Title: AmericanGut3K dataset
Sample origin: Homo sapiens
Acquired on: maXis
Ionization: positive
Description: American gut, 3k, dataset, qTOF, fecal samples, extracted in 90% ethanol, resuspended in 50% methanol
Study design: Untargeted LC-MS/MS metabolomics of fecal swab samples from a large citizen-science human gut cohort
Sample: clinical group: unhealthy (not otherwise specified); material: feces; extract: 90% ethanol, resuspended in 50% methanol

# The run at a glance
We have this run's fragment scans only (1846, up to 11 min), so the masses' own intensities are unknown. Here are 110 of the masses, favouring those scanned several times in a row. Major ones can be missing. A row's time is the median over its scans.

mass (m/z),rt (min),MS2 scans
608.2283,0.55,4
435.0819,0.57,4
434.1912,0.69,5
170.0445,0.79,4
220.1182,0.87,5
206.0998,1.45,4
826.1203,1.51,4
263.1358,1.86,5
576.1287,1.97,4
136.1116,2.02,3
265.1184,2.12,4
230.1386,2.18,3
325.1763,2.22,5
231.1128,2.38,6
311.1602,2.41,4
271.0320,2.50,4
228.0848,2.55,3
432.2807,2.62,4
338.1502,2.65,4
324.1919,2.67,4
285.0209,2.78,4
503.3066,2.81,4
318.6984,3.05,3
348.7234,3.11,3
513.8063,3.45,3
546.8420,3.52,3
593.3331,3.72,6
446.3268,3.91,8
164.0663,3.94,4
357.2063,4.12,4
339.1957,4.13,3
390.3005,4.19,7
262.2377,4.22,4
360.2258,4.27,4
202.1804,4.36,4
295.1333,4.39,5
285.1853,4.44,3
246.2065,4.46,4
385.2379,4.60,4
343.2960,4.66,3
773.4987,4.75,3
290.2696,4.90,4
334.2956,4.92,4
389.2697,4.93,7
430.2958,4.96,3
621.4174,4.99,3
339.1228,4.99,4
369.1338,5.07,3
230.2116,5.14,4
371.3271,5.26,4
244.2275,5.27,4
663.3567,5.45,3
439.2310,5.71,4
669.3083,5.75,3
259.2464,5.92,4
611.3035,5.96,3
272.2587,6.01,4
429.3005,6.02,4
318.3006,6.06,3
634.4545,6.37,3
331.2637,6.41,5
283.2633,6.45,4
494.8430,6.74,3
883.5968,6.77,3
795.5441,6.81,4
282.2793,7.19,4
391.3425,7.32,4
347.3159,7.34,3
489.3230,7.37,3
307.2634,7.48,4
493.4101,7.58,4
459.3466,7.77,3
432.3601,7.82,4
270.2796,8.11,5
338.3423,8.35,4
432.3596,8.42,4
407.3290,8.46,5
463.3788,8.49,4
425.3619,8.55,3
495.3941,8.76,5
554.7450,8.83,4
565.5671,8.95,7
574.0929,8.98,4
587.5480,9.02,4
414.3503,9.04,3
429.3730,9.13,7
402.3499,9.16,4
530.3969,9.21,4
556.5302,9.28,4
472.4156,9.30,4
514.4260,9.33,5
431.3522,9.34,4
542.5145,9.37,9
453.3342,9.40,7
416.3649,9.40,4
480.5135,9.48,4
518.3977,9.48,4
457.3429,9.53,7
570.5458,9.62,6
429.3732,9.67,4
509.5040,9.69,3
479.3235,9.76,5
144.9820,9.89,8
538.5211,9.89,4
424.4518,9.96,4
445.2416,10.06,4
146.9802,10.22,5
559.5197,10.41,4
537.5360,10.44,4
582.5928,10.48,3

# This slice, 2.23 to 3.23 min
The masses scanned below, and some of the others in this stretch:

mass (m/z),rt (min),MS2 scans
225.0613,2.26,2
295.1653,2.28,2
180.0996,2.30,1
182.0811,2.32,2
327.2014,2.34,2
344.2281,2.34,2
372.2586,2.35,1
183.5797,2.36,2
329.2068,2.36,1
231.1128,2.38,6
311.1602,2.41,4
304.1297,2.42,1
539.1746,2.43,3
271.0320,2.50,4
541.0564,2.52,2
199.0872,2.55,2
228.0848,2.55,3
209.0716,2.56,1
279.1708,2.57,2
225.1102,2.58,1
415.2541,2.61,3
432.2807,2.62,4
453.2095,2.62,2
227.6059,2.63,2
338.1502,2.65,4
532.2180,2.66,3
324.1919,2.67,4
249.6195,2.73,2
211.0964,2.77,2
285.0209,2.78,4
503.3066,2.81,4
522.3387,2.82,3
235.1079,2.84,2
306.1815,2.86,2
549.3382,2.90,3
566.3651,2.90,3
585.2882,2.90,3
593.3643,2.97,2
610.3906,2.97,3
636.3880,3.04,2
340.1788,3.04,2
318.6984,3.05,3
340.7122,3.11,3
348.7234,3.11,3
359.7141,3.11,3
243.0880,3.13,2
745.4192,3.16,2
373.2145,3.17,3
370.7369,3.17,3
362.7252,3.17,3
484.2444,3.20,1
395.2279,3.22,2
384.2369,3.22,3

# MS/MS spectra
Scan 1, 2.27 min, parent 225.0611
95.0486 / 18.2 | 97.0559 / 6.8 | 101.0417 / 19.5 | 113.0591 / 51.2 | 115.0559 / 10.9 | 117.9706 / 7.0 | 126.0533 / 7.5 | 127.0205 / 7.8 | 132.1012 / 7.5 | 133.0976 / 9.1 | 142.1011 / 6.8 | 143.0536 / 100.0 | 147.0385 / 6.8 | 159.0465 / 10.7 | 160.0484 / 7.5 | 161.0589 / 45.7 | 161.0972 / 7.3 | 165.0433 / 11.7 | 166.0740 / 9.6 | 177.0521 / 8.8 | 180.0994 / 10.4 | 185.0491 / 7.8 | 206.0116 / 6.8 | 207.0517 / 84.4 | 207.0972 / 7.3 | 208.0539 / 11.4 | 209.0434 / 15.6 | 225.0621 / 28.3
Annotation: Ion formula probably C8H17O3S2+. A better scan would help confirm this.

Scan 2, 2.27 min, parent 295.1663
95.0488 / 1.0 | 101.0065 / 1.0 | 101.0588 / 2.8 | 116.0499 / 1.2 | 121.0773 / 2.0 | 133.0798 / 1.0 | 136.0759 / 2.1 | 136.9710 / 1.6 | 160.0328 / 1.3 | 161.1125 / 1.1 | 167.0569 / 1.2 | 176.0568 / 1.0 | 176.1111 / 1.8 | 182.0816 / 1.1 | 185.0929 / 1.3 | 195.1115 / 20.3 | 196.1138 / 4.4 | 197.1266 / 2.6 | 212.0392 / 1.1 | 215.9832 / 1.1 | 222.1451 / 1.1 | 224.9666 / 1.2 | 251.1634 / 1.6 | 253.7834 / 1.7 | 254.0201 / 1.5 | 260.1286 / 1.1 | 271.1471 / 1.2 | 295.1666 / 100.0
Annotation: Ion formula probably C15H23N2O4+. A better scan would help confirm this.

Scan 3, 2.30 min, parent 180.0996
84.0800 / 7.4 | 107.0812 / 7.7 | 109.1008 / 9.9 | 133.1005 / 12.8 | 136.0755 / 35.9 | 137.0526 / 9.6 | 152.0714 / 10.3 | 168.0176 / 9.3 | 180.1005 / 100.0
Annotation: Ion formula probably C8H15NNaO2+. A better scan would help confirm this.

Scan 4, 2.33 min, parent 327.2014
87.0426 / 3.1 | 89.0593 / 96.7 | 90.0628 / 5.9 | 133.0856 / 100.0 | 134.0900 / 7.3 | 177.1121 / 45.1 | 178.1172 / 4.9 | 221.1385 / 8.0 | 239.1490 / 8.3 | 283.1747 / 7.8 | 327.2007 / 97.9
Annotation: Composition C14H31O8+; not identified further. Estimated probability 1.00. Likely class: Organooxygen compounds.
Peak formulas, by exact mass: 327.2007 C14H31O8+ precursor; 283.1747 C12H27O7+ (C2H4O lost); 239.1490 C10H23O6+ (C4H8O2 lost); 221.1385 C10H21O5+ (C4H10O3 lost); 177.1121 C8H17O4+ (C6H14O4 lost); 133.0856 C6H13O3+ (C8H18O5 lost); 89.0593 C4H9O2+

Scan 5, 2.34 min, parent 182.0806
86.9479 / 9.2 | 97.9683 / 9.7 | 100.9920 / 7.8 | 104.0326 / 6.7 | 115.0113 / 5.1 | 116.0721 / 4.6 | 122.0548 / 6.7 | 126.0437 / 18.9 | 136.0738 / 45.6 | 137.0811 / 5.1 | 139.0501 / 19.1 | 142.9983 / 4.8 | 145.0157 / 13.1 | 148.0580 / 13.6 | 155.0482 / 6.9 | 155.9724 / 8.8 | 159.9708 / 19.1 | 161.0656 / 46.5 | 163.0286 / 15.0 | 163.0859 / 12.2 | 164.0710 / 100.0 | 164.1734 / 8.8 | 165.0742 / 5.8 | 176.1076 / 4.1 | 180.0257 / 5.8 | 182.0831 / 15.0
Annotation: Ion formula probably C9H12NO3+.

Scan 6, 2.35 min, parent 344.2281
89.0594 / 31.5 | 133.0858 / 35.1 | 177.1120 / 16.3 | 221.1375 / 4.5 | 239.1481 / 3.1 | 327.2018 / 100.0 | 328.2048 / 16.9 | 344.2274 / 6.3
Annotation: C14H30O8, seen as [M+NH4]+; assigned to heptaethylene glycol, OCCOCCOCCOCCOCCOCCOCCO. Estimated probability 0.97. Likely class: Organooxygen compounds.
Peak formulas, by exact mass: 344.2274 C14H34NO8+ precursor; 327.2018 C14H31O8+ (NH3 lost); 177.1120 C8H17O4+; 133.0858 C6H13O3+; 89.0594 C4H9O2+
Candidates for C14H30O8 [M+NH4]+, with the chance of each: heptaethylene glycol, OCCOCCOCCOCCOCCOCCOCCO (0.97); something else (0.03)

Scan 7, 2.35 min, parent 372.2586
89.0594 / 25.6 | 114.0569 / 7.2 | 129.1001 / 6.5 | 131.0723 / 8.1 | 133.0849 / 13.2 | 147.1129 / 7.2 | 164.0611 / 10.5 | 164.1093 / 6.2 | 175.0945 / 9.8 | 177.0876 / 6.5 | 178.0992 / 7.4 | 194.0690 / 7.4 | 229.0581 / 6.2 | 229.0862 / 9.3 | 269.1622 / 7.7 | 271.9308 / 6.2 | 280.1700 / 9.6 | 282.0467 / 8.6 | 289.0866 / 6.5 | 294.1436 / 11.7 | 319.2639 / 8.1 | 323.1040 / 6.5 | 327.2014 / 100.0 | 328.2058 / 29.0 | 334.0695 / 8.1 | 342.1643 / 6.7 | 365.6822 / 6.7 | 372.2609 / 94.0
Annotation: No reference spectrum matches. Formula: undetermined. Losses from the precursor: C2H7N to 327.2014. Low-mass fragments fit 147.1129 C6H15N2O2+, 89.0594 C4H9O2+. Often a marker: 89.0594 (polyethylene glycol unit); isomers are possible.

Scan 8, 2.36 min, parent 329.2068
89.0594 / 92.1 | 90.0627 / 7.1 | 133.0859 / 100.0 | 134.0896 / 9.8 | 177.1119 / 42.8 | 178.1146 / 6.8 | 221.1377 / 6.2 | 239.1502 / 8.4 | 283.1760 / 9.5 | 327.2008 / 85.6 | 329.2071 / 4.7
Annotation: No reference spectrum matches. Formula: undetermined. Low-mass fragments fit 133.0859 C6H13O3+, 89.0594 C4H9O2+. Often a marker: 133.0859 (polyethylene glycol unit), 89.0594 (polyethylene glycol unit); isomers are possible.

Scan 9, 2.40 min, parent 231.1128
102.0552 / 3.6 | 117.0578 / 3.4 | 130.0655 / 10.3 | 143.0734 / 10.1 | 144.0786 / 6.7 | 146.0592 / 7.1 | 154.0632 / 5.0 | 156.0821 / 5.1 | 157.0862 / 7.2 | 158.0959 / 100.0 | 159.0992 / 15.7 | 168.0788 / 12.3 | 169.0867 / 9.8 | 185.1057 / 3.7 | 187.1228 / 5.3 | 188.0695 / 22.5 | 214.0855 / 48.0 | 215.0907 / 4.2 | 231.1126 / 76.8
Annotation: Level 2: Tetrahydroharman-3-carboxylic acid | C13H14N2O2 | [M+H]+ | CC1NC(C(=O)O)Cc2c1[nH]c1ccccc21.
Peak formulas, by exact mass: 231.1126 C13H15N2O2+ precursor; 214.0855 C13H12NO2+ (NH3 lost); 188.0695 C11H10NO2+ (C2H5N lost); 187.1228 C12H15N2+ (CO2 lost); 158.0959 C11H12N+ (C2H3NO2 lost); 146.0592 C9H8NO+ (C4H7NO lost); 143.0734 C10H9N+•; 130.0655 C9H8N+ indolylmethyl (quinolinium); 102.0552 C4H8NO2+ (C9H7N lost)

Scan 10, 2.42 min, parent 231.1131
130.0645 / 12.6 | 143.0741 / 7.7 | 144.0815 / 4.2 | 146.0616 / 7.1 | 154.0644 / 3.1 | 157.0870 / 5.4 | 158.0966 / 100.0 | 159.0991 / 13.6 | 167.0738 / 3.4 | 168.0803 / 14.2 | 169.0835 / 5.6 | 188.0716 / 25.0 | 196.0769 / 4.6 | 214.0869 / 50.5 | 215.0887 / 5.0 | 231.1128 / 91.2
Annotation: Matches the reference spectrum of Tetrahydroharman-3-carboxylic acid. Formula C13H14N2O2, ion [M+H]+, structure CC1NC(C(=O)O)Cc2c1[nH]c1ccccc21. Compound class: Harmala alkaloids.
Peak formulas, by exact mass: 231.1128 C13H15N2O2+ precursor; 214.0869 C13H12NO2+ (NH3 lost); 168.0803 C12H10N+ (CH5NO2 lost); 158.0966 C11H12N+ (C2H3NO2 lost); 154.0644 C11H8N+ (C2H7NO2 lost); 144.0815 C10H10N+ (C3H5NO2 lost); 130.0645 C9H8N+ indolylmethyl (quinolinium)

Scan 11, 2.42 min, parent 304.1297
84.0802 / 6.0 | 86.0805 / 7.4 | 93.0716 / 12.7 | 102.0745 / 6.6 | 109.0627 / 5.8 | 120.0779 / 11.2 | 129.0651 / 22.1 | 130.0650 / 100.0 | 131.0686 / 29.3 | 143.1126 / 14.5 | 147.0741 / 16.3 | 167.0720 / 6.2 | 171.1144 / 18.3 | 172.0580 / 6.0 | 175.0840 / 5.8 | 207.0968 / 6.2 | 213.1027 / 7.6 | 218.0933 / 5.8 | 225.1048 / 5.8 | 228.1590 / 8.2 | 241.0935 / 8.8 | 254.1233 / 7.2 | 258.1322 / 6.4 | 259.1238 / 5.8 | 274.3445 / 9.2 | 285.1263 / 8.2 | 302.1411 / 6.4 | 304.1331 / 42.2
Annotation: Ion C15H18N3O4+, likely [M+H]+ of C15H17N3O4; structure open. Estimated probability 0.84. Likely class: Carboxylic acids and derivatives.
Peak formulas, by exact mass: 213.1027 C13H13N2O+ (C2H5NO3 lost); 130.0650 C9H8N+ (C6H10N2O4 lost); 129.0651 C5H9N2O2+ (C10H9NO2 lost); 84.0802 C5H10N+
Candidates for C15H17N3O4 [M+H]+, with the chance of each: indol-3-ylacetylglutamine, NC(=O)CCC(NC(=O)Cc1c[nH]c2ccccc12)C(=O)O (0.20); something else (0.80)

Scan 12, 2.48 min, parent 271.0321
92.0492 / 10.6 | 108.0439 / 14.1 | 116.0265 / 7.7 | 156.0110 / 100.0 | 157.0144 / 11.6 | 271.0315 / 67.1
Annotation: [M+H]+, C9H10N4O2S2, c1(C)nnc(NS(=O)(=O)c2ccc(N)cc2)s1, sulfamethizole [level 2].
Peak formulas, by exact mass: 271.0315 C9H11N4O2S2+ precursor; 156.0110 C6H6NO2S+ (C3H5N3S lost); 108.0439 C6H6NO+ (C3H5N3OS2 lost); 92.0492 C6H6N+ (C3H5N3O2S2 lost)

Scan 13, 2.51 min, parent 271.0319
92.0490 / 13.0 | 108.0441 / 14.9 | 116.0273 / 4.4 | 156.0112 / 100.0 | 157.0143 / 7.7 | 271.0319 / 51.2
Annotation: [M+H]+, C9H10N4O2S2, O=S(=O)(Nc1nnc(C)s1)c1ccc(N)cc1, sulfamethizole [level 2].
Peak formulas, by exact mass: 271.0319 C9H11N4O2S2+ precursor; 156.0112 C6H6NO2S+ (C3H5N3S lost); 116.0273 C3H6N3S+ (C6H5NO2S lost); 108.0441 C6H6NO+ (C3H5N3OS2 lost); 92.0490 C6H6N+ (C3H5N3O2S2 lost)

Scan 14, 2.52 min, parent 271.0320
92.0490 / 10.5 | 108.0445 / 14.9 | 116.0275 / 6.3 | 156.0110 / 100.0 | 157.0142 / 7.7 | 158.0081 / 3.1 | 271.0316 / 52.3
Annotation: Level 2: sulfamethizole | C9H10N4O2S2 | [M+H]+ | Cc1nnc(NS(=O)(=O)c2ccc(N)cc2)s1.
Peak formulas, by exact mass: 271.0316 C9H11N4O2S2+ precursor; 156.0110 C6H6NO2S+ (C3H5N3S lost); 116.0275 C3H6N3S+ (C6H5NO2S lost); 108.0445 C6H6NO+ (C3H5N3OS2 lost); 92.0490 C6H6N+ (C3H5N3O2S2 lost)

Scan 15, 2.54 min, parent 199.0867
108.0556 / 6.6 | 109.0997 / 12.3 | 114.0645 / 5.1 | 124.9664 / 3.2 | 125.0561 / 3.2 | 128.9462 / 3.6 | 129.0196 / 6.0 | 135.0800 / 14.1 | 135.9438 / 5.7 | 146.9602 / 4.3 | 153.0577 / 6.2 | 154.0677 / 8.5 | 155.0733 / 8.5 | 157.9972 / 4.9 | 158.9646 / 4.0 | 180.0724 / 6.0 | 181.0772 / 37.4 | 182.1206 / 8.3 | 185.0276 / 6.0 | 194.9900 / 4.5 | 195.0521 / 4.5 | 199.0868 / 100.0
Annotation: Ion formula probably C12H11N2O+. The call may need more than this one scan.

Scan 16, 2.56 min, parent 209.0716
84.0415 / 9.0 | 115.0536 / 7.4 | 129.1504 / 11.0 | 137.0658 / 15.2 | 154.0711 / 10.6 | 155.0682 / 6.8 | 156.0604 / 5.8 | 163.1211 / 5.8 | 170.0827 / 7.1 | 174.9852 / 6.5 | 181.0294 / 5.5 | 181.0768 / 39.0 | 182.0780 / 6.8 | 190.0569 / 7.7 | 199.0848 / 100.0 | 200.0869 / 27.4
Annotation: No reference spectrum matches. Formula: undetermined. Losses from the precursor: CO to 181.0768. Low-mass fragments fit 115.0536 C9H7+.

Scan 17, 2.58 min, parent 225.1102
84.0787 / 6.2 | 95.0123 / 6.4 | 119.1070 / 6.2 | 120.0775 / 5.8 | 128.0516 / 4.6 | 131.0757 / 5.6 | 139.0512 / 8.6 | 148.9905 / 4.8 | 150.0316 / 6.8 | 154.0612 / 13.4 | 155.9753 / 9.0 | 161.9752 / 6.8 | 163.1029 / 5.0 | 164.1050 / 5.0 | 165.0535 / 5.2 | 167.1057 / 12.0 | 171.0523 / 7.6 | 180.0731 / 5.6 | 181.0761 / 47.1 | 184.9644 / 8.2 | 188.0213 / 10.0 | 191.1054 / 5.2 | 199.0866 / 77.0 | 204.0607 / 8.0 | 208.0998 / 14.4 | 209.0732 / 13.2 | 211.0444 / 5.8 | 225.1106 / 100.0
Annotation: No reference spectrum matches. Formula: undetermined. Low-mass fragments fit 154.0612 C6H8N3O2+, 119.1070 C6H15O2+, 95.0123 C5H3O2+.

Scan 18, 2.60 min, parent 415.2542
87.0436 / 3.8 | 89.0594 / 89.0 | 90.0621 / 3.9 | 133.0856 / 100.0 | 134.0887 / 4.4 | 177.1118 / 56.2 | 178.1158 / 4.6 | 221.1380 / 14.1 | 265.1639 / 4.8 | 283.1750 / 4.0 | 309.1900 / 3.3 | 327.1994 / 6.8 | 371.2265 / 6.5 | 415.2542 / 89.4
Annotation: C18H38O10, seen as [M+H]+. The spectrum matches Nonaethylene glycol, O(CCOCCO)CCOCCOCCOCCOCCOCCOCCO (MSI level 2). Class: Organic oxygen compounds > Organooxygen compounds.
Peak formulas, by exact mass: 415.2542 C18H39O10+ precursor; 371.2265 C16H35O9+ (C2H4O lost); 309.1900 C14H29O7+ (C4H10O3 lost); 283.1750 C12H27O7+ (C6H12O3 lost); 265.1639 C12H25O6+ (C6H14O4 lost); 221.1380 C10H21O5+ (C8H18O5 lost); 177.1118 C8H17O4+; 133.0856 C6H13O3+; 89.0594 C4H9O2+; 87.0436 C4H7O2+

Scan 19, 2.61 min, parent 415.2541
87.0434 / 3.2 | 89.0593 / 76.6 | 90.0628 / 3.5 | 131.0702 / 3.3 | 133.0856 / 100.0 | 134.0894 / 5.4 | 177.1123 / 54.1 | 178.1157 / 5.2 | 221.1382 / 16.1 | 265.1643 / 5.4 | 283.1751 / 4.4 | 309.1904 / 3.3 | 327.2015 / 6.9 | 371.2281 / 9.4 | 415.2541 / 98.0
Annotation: [M+H]+ of Nonaethylene glycol (C18H38O10); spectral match. OCCOCCOCCOCCOCCOCCOCCOCCOCCO. Compound class: Organic oxygen compounds / Organooxygen compounds.
Peak formulas, by exact mass: 415.2541 C18H39O10+ precursor; 371.2281 C16H35O9+ (C2H4O lost); 327.2015 C14H31O8+ (C4H8O2 lost); 309.1904 C14H29O7+ (C4H10O3 lost); 283.1751 C12H27O7+ (C6H12O3 lost); 265.1643 C12H25O6+ (C6H14O4 lost); 221.1382 C10H21O5+ (C8H18O5 lost); 177.1123 C8H17O4+; 133.0856 C6H13O3+; 131.0702 C6H11O3+; 89.0593 C4H9O2+; 87.0434 C4H7O2+

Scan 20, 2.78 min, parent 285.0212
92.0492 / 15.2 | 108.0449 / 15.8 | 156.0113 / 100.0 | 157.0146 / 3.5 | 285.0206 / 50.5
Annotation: C10H9ClN4O2S, seen as [M+H]+; assigned to Sulfachloropyridazine, Nc1ccc(S(=O)(=O)Nc2ccc(Cl)nn2)cc1. Estimated probability 0.91. Likely class: Benzene and substituted derivatives.
Peak formulas, by exact mass: 285.0206 C10H10ClN4O2S+ precursor; 156.0113 C6H6NO2S+ (C4H4ClN3 lost); 108.0449 C6H6NO+ (C4H4ClN3OS lost); 92.0492 C6H6N+ (C4H4ClN3O2S lost)
Candidates for C10H9ClN4O2S [M+H]+, with the chance of each: Sulfachloropyridazine, Nc1ccc(S(=O)(=O)Nc2ccc(Cl)nn2)cc1 (0.91); Sulfaclozine, Nc1ccc(S(=O)(=O)Nc2cncc(Cl)n2)cc1 (0.04); something else (0.05)

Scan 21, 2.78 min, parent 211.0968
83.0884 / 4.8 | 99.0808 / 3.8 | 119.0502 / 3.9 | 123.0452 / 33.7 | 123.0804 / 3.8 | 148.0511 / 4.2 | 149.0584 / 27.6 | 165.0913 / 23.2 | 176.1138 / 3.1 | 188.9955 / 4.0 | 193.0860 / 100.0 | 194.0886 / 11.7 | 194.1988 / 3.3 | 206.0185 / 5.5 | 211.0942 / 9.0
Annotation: Composition C11H15O4+; not identified further. Another ion of the same compound would help confirm this. Estimated probability 0.93.
Peak formulas, by exact mass: 211.0942 C11H15O4+ precursor; 193.0860 C11H13O3+ (H2O lost); 165.0913 C10H13O2+ (CH2O2 lost)

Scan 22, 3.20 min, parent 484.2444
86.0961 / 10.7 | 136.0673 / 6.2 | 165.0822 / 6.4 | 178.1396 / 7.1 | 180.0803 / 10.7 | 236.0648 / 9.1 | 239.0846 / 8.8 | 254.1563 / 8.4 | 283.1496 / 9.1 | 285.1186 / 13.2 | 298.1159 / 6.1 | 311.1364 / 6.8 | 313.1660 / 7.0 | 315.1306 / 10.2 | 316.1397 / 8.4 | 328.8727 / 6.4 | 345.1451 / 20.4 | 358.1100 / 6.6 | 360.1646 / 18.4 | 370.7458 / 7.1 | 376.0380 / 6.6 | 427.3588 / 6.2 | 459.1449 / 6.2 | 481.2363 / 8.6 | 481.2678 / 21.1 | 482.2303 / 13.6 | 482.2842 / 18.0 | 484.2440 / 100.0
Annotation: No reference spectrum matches. Formula: undetermined. Low-mass fragments fit 86.0961 C5H12N+. Often a marker: 86.0961 (leucine or isoleucine immonium); isomers are possible.

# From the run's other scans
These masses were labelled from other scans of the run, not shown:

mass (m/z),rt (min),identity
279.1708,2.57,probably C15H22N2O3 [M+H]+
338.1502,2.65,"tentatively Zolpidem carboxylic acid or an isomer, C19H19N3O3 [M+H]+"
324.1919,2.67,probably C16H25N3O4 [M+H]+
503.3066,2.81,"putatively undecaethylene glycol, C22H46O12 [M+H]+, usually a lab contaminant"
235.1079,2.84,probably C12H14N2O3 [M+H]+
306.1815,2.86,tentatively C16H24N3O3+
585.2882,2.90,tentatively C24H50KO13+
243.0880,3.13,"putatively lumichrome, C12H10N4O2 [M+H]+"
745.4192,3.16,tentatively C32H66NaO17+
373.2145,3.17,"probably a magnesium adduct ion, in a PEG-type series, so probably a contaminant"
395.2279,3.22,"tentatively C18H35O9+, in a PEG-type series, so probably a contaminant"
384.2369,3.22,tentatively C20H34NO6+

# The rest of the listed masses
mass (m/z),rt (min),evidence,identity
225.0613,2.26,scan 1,tentatively C8H17O3S2+
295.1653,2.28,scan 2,tentatively C15H23N2O4+
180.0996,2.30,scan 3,tentatively C8H15NNaO2+
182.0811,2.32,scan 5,tentatively C9H12NO3+
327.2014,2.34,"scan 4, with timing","probably [M+H]+ of the molecule that gives 344.2281 (heptaethylene glycol), usually a lab contaminant"
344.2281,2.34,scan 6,"heptaethylene glycol, C14H30O8 [M+NH4]+, usually a lab contaminant"
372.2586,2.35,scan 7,unknown
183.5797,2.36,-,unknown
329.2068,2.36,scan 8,unknown
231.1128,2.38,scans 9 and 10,"putatively Tetrahydroharman-3-carboxylic acid, C13H14N2O2 [M+H]+"
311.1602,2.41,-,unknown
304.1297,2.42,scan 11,probably C15H17N3O4 [M+H]+
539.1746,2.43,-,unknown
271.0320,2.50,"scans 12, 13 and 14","putatively sulfamethizole, C9H10N4O2S2 [M+H]+, often an added standard"
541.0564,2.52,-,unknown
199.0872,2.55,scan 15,tentatively C12H11N2O+
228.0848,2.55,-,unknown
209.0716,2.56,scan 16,unknown
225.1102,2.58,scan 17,unknown
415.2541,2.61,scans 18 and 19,"putatively Nonaethylene glycol, C18H38O10 [M+H]+, usually a lab contaminant"
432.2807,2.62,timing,"probably [M+NH4]+ of the molecule that gives 415.2541 (putatively Nonaethylene glycol), usually a lab contaminant"
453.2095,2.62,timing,"probably [M+K]+ of the molecule that gives 415.2541 (putatively Nonaethylene glycol), usually a lab contaminant"
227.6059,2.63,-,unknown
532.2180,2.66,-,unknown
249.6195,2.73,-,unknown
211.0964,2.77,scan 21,probably C11H15O4+
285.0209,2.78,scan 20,"Sulfachloropyridazine, C10H9ClN4O2S [M+H]+, often an added standard"
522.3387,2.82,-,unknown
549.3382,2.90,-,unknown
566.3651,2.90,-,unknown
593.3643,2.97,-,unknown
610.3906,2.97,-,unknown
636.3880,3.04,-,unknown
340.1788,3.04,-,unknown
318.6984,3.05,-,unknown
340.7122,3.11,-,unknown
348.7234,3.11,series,"likely an ethoxylated polymer, in a series with steps of C2H4O"
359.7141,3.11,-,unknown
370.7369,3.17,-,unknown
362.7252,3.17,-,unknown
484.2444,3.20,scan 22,unknown

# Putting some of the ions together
- At 2.34 min, 2 masses probably come from one molecule, heptaethylene glycol (C14H30O8), usually a lab contaminant: 344.2281 [M+NH4]+ and 327.2014 [M+H]+.
- At 2.61 min, 3 masses probably come from one molecule, putatively Nonaethylene glycol (C18H38O10), usually a lab contaminant: 415.2541 [M+H]+, 432.2807 [M+NH4]+ and 453.2095 [M+K]+.